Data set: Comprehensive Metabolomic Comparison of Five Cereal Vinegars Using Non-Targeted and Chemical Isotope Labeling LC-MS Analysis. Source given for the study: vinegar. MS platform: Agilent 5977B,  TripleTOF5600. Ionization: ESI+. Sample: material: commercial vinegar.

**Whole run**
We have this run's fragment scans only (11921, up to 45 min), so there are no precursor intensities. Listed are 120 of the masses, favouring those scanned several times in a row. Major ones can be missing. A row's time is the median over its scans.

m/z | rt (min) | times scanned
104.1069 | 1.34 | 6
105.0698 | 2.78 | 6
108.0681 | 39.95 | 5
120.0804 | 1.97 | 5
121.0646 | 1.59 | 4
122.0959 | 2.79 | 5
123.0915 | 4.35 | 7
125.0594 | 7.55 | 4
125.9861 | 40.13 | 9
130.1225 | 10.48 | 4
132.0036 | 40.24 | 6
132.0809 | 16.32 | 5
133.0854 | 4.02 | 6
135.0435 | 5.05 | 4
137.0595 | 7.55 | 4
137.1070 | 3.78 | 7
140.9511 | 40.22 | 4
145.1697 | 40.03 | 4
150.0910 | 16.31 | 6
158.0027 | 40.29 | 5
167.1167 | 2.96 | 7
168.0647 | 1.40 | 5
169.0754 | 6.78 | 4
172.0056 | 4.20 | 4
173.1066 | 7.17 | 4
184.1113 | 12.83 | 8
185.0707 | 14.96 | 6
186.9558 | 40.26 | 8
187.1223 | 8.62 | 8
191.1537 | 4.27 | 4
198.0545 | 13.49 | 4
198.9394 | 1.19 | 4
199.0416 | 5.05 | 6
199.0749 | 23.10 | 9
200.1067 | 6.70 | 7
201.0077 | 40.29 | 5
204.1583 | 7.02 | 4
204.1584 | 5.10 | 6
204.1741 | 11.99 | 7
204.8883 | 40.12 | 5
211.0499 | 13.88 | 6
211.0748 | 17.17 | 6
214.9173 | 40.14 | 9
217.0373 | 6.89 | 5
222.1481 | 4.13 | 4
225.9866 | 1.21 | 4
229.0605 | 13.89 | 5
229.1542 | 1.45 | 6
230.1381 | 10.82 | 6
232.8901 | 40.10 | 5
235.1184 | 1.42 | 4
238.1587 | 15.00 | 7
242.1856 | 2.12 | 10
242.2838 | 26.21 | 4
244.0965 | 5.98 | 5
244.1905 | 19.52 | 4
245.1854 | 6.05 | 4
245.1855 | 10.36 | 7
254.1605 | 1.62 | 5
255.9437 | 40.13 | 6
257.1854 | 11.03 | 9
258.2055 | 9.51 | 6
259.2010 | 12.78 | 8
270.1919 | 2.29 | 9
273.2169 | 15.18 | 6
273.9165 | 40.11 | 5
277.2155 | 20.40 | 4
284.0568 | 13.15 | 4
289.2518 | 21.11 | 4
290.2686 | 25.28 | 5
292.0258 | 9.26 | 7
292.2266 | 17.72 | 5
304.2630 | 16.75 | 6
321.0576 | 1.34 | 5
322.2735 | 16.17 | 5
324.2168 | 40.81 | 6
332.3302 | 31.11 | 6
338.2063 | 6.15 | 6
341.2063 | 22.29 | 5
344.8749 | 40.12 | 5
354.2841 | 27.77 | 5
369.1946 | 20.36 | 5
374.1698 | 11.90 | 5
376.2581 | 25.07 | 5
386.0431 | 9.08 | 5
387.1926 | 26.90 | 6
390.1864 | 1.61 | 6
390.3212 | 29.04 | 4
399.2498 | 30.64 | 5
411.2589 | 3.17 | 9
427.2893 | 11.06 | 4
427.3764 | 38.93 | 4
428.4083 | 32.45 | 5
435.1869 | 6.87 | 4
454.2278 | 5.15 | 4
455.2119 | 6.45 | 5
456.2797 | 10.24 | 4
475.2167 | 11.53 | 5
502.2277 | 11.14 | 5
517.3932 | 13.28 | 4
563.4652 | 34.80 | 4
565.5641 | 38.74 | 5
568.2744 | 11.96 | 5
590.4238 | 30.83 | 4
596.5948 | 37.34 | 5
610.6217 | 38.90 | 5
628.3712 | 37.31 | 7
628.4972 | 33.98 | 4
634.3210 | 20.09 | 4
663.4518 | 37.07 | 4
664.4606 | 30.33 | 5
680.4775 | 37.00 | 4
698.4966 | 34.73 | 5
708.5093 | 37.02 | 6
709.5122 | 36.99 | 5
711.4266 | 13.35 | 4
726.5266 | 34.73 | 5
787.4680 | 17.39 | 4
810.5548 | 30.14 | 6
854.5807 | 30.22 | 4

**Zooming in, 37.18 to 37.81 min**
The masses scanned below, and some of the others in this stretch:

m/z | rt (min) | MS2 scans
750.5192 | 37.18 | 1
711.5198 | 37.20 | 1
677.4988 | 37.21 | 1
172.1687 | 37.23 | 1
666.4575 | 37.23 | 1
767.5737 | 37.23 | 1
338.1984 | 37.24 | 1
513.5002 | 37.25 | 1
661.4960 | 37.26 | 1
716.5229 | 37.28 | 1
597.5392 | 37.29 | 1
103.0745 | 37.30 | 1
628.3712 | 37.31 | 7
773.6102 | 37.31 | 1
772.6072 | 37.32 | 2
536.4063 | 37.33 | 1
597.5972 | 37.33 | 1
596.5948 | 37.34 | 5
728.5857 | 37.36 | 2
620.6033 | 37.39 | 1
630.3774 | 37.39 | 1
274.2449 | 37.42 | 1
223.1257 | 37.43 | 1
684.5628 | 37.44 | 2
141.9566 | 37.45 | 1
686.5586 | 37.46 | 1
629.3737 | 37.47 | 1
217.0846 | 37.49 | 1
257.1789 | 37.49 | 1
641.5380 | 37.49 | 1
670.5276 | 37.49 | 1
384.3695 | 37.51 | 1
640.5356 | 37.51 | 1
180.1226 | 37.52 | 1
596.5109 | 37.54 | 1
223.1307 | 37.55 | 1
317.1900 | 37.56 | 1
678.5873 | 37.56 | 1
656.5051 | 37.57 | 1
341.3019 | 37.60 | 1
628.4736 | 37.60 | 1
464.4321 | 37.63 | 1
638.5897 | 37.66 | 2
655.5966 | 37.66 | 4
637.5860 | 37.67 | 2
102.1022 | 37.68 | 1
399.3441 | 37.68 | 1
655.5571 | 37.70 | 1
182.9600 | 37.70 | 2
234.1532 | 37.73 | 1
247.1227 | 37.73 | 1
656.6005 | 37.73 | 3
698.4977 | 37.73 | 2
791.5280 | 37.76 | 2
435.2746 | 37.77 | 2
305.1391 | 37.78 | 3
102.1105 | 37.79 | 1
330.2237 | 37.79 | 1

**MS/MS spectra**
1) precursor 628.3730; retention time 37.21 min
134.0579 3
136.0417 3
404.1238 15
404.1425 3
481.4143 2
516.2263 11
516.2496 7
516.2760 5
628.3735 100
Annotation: C38H50N3O5+; most likely C38H49N3O5 as [M+H]+. No structure assigned. Likely class: Phenol ethers.
Annotated peaks: m/z 404.1238 C22H18N3O5+ | m/z 516.2496 C30H34N3O5+ | m/z 516.2760 C32H38NO5+ | m/z 628.3735 precursor

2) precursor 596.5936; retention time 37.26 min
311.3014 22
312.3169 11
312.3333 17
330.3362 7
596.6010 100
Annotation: Composition C38H78NO3+; not identified further.

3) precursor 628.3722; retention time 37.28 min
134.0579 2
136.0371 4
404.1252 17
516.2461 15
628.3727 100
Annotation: Best structure, with high confidence: Bemotrizinol, CCCCC(CC)COc1ccc(-c2nc(-c3ccc(OC)cc3)nc(-c3ccc(OCC(CC)CCCC)cc3O)n2)c(O)c1 (C38H49N3O5, [M+H]+). Likely class: Phenol ethers.
Annotated peaks: m/z 404.1252 C22H18N3O5+ | m/z 516.2461 C30H34N3O5+ | m/z 628.3727 precursor
Chance of each structure for C38H49N3O5 [M+H]+: Bemotrizinol, CCCCC(CC)COc1ccc(-c2nc(-c3ccc(OC)cc3)nc(-c3ccc(OCC(CC)CCCC)cc3O)n2)c(O)c1 (0.94) | none of these (0.06)

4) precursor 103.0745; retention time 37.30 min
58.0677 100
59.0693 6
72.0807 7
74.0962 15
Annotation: Composition C5H11O2+; not identified further. Much of the strong signal is not assigned to this ion.

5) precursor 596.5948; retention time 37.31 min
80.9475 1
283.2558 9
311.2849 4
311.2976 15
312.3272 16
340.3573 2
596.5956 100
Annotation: Best ion formula, uncertain: C38H78NO3+. A better scan would help confirm this.

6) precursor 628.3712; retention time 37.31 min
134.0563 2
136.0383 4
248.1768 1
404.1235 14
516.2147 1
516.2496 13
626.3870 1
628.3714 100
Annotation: Best structure, with high confidence: Bemotrizinol, CCCCC(CC)COc1ccc(-c2nc(-c3ccc(OC)cc3)nc(-c3ccc(OCC(CC)CCCC)cc3O)n2)c(O)c1 (C38H49N3O5, [M+H]+). Likely class: Phenol ethers.
Annotated peaks: m/z 134.0563 C3H8N3O3+ | m/z 136.0383 C7H6NO2+ | m/z 248.1768 C14H22N3O+ | m/z 404.1235 C22H18N3O5+ | m/z 516.2496 C30H34N3O5+ | m/z 628.3714 precursor
Chance of each structure for C38H49N3O5 [M+H]+: Bemotrizinol, CCCCC(CC)COc1ccc(-c2nc(-c3ccc(OC)cc3)nc(-c3ccc(OCC(CC)CCCC)cc3O)n2)c(O)c1 (0.94) | none of these (0.06)

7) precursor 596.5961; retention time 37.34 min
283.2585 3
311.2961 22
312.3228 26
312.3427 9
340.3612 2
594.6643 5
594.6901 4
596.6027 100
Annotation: Composition C38H78NO3+; not identified further. A better scan would help confirm this.

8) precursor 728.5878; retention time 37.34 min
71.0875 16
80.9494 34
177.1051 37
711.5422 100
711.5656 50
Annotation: Best ion formula, uncertain: C38H82NO11+. A better scan would help confirm this.

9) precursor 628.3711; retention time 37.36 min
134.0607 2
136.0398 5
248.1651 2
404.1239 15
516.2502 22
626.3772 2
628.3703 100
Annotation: Level 2: Bemotrizinol | C38H49N3O5 | [M+H]+ | CCCCC(CC)COc1ccc(-c2nc(-c3ccc(OC)cc3)nc(-c3ccc(OCC(CC)CCCC)cc3O)n2)c(O)c1. Class: Phenol ethers.
Annotated peaks: m/z 134.0607 C8H8NO+ | m/z 136.0398 C7H6NO2+ | m/z 248.1651 C15H22NO2+ | m/z 404.1239 C22H18N3O5+ | m/z 516.2502 C30H34N3O5+ | m/z 628.3703 precursor

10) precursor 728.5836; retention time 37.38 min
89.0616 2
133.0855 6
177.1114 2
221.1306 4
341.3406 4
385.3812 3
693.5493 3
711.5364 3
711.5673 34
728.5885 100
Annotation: Tentatively CCCCCCCCCCCCCCCCCCOCCOCCOCCOCCOCCOCCOCCOCCOCCOCCO or a related isomer (C38H78O11, [M+NH4]+).
Annotated peaks: m/z 341.3406 C22H45O2+ | m/z 385.3812 C28H49+ | m/z 693.5493 C38H77O10+ (loss of H2O + NH3) | m/z 711.5673 C38H79O11+ (loss of NH3) | m/z 728.5885 precursor

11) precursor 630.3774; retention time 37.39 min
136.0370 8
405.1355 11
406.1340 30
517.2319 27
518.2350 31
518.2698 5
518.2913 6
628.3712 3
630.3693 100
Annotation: Best ion formula, uncertain: C38H50N3O5+. What was isolated is the M+2 isotope of that ion.

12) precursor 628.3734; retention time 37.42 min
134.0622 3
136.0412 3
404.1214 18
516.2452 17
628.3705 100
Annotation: Composition C38H50N3O5+; not identified further. A better scan would help confirm this.

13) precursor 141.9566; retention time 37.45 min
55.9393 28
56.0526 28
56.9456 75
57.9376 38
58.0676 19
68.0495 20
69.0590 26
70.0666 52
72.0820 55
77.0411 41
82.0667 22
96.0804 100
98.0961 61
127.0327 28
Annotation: No confident formula. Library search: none.

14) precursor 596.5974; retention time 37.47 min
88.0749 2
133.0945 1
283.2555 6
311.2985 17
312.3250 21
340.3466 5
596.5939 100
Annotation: Best ion formula, uncertain: C38H78NO3+. A better scan would help confirm this.

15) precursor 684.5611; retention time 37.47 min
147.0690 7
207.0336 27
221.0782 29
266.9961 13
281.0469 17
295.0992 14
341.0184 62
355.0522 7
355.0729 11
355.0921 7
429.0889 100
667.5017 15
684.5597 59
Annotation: Likely siloxane background ion. A better scan would help confirm this.

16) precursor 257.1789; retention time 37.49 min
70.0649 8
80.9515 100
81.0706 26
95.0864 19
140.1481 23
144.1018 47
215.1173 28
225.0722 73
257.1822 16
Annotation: Fragments with one fitting formula: 95.0864 C7H11+, 81.0706 C6H9+, 70.0649 C4H8N+. No confident formula. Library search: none.

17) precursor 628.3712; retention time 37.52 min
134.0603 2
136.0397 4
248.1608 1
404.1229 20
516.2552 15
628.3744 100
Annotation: [M+H]+ of Bemotrizinol (C38H49N3O5); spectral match. CCCCC(CC)COc1ccc(-c2nc(-c3ccc(OC)cc3)nc(-c3ccc(OCC(CC)CCCC)cc3O)n2)c(O)c1. (Phenol ethers).
Annotated peaks: m/z 134.0603 C8H8NO+ | m/z 136.0397 C7H6NO2+ | m/z 248.1608 C10H22N3O4+ | m/z 404.1229 C22H18N3O5+ | m/z 628.3744 precursor

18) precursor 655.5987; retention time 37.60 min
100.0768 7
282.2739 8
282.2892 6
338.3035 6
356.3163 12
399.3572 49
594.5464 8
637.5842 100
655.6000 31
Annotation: C39H79N2O5+; most likely C39H78N2O5 as [M+H]+. No structure assigned. Likely class: Fatty Acyls.
Annotated peaks: m/z 100.0768 C5H10NO+ | m/z 338.3035 C21H40NO2+ | m/z 356.3163 C21H42NO3+ | m/z 399.3572 C23H47N2O3+ | m/z 594.5464 C37H72NO4+ (loss of C2H7NO) | m/z 637.5842 C39H77N2O4+ (loss of H2O) | m/z 655.6000 precursor
Chance of each structure for C39H78N2O5 [M+H]+: CCCCCCCCCCCCCCCC(=O)N(CCO)CC(O)CN(CCO)C(=O)CCCCCCCCCCCCCCC (0.47) | CCCCCCCCCCCCCCCC(=O)N(CCO)C(C(C)O)N(CCO)C(=O)CCCCCCCCCCCCCCC (0.13) | none of these (0.40)

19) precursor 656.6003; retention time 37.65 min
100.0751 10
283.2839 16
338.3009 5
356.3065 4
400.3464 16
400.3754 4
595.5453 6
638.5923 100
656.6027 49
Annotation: C39H79N2O5+; most likely C39H78N2O5 as [M+H]+. No structure assigned. What was isolated is the M+1 isotope of that ion.

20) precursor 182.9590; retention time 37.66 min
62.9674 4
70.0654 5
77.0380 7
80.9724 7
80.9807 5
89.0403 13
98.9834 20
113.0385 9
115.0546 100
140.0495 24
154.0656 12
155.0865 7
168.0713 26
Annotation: No confident formula. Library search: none.

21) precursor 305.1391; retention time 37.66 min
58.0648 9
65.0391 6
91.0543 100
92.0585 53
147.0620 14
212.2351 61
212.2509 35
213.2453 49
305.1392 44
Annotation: Fragments with one fitting formula: 91.0543 C7H7+, 65.0391 C5H5+, 58.0648 C3H8N+. No confident formula. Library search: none.

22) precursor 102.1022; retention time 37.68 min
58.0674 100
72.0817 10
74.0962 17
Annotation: Best ion formula, uncertain: C4H12N3+. This spectrum alone may not be enough to confirm it. Much of the strong signal is not assigned to this ion.

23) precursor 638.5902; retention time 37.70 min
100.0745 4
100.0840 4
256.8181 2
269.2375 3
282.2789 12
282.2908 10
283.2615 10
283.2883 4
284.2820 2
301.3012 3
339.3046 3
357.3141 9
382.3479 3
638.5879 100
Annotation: Tentatively CCCCCCCCCCCCCCCC(=O)N(CCO)CC(O)CN(CCO)C(=O)CCCCCCCCCCCCCCC or a related isomer (C39H78N2O5, [M+H-H2O]+). What was isolated is the M+1 isotope of that ion.

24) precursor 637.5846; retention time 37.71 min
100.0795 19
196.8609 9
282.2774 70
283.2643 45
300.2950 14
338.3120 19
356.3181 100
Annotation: Elutes with scan 18, and the two masses fit one molecule, C39H78N2O5, as [M+H]+ there and [M+H-H2O]+ here. Tentatively CCCCCCCCCCCCCCCC(=O)N(CCO)CC(O)CN(CCO)C(=O)CCCCCCCCCCCCCCC or a related isomer (C39H78N2O5, [M+H-H2O]+).
Annotated peaks: m/z 282.2774 C18H36NO+ | m/z 283.2643 C18H35O2+ | m/z 356.3181 C21H42NO3+

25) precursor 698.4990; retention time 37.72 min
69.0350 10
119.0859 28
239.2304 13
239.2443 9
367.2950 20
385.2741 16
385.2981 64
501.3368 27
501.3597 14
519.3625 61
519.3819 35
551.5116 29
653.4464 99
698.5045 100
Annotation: Mass differences fit C2H7N to 653.4464. Fragments with one fitting formula: 119.0859 C9H11+. No confident formula. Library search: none.

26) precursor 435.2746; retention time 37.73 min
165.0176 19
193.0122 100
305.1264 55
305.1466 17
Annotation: C25H39O6+; most likely C25H38O6 as [M+H]+. No structure assigned. A better scan would help confirm this.
Annotated peaks: m/z 165.0176 C8H5O4+ | m/z 193.0122 C9H5O5+
Chance of each structure for C25H38O6 [M+H]+: 2,5-bis(octoxycarbonyl)benzoic acid, CCCCCCCCOC(=O)c1ccc(C(=O)OCCCCCCCC)c(C(=O)O)c1 (0.07) | 2,5-bis(2-ethylhexoxycarbonyl)benzoic acid, CCCCC(CC)COC(=O)c1ccc(C(=O)OCC(CC)CCCC)c(C(=O)O)c1 (0.07) | 2,4-Di-(2-ethylhexyl) trimellitate, CCCCC(CC)COC(=O)c1ccc(C(=O)O)c(C(=O)OCC(CC)CCCC)c1 (0.05) | none of these (0.81)

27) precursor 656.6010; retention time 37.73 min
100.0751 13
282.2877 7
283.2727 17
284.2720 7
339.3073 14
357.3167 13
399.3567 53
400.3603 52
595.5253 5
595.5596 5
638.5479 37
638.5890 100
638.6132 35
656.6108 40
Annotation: Composition C39H79N2O5+; not identified further. What was isolated is the M+1 isotope of that ion.

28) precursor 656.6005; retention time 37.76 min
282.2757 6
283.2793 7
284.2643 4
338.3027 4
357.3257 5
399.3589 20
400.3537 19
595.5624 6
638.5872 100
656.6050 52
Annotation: Composition C39H79N2O5+; not identified further. What was isolated is the M+1 isotope of that ion.

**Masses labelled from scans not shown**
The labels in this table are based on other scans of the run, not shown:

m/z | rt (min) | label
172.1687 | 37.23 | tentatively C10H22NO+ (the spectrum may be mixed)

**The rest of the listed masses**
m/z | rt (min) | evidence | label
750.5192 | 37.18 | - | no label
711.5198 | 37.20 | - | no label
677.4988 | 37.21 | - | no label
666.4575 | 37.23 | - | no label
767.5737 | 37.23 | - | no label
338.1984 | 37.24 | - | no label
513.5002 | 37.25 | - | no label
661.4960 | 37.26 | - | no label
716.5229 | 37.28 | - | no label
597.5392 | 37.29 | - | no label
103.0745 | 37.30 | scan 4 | probably C5H11O2+ (the spectrum may be mixed)
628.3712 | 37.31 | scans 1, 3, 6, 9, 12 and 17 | Bemotrizinol, C38H49N3O5 [M+H]+, usually a lab contaminant
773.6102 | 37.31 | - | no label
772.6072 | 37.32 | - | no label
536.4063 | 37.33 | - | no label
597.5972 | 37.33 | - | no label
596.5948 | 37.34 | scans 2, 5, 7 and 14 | probably C38H78NO3+
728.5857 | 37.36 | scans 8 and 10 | tentatively CCCCCCCCCCCCCCCCCCOCCOCCOCCOCCOCCOCCOCCOCCOCCOCCO or an isomer, C38H78O11 [M+NH4]+, usually a lab contaminant
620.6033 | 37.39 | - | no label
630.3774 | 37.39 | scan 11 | perhaps an isotope peak of C38H50N3O5+
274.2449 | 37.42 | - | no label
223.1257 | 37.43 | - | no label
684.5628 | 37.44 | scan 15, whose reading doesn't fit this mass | no label
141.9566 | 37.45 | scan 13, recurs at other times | no label (perhaps background, or a peak's tail)
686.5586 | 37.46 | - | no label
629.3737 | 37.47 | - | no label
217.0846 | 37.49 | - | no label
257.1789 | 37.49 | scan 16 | no label
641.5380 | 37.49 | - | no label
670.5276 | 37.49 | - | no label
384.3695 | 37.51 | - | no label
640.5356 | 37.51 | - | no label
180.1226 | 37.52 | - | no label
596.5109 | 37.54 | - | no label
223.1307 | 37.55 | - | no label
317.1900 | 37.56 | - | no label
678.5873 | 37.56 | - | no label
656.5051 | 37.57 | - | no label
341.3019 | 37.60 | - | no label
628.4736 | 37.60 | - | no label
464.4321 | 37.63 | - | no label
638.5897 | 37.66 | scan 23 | perhaps an isotope peak of C39H77N2O4+
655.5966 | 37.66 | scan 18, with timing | probably [M+H]+ of the molecule that gives 637.5860 (C39H78N2O5), usually a lab contaminant
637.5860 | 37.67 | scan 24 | tentatively CCCCCCCCCCCCCCCC(=O)N(CCO)CC(O)CN(CCO)C(=O)CCCCCCCCCCCCCCC or an isomer, C39H78N2O5 [M+H-H2O]+, usually a lab contaminant
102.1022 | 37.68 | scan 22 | tentatively C4H12N3+ (the spectrum may be mixed)
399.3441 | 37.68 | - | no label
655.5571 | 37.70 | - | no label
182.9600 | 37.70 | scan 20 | no label
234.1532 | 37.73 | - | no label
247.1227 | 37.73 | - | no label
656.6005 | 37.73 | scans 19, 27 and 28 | perhaps an isotope peak of C39H79N2O5+
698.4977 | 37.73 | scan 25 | no label
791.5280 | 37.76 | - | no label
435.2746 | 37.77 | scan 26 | probably C25H38O6 [M+H]+
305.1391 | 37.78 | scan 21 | no label
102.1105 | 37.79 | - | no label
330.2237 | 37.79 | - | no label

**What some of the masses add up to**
- At 37.67 min, 2 masses probably come from one molecule, tentatively CCCCCCCCCCCCCCCC(=O)N(CCO)CC(O)CN(CCO)C(=O)CCCCCCCCCCCCCCC or an isomer (C39H78N2O5), usually a lab contaminant: 637.5860 [M+H-H2O]+ and 655.5966 [M+H]+.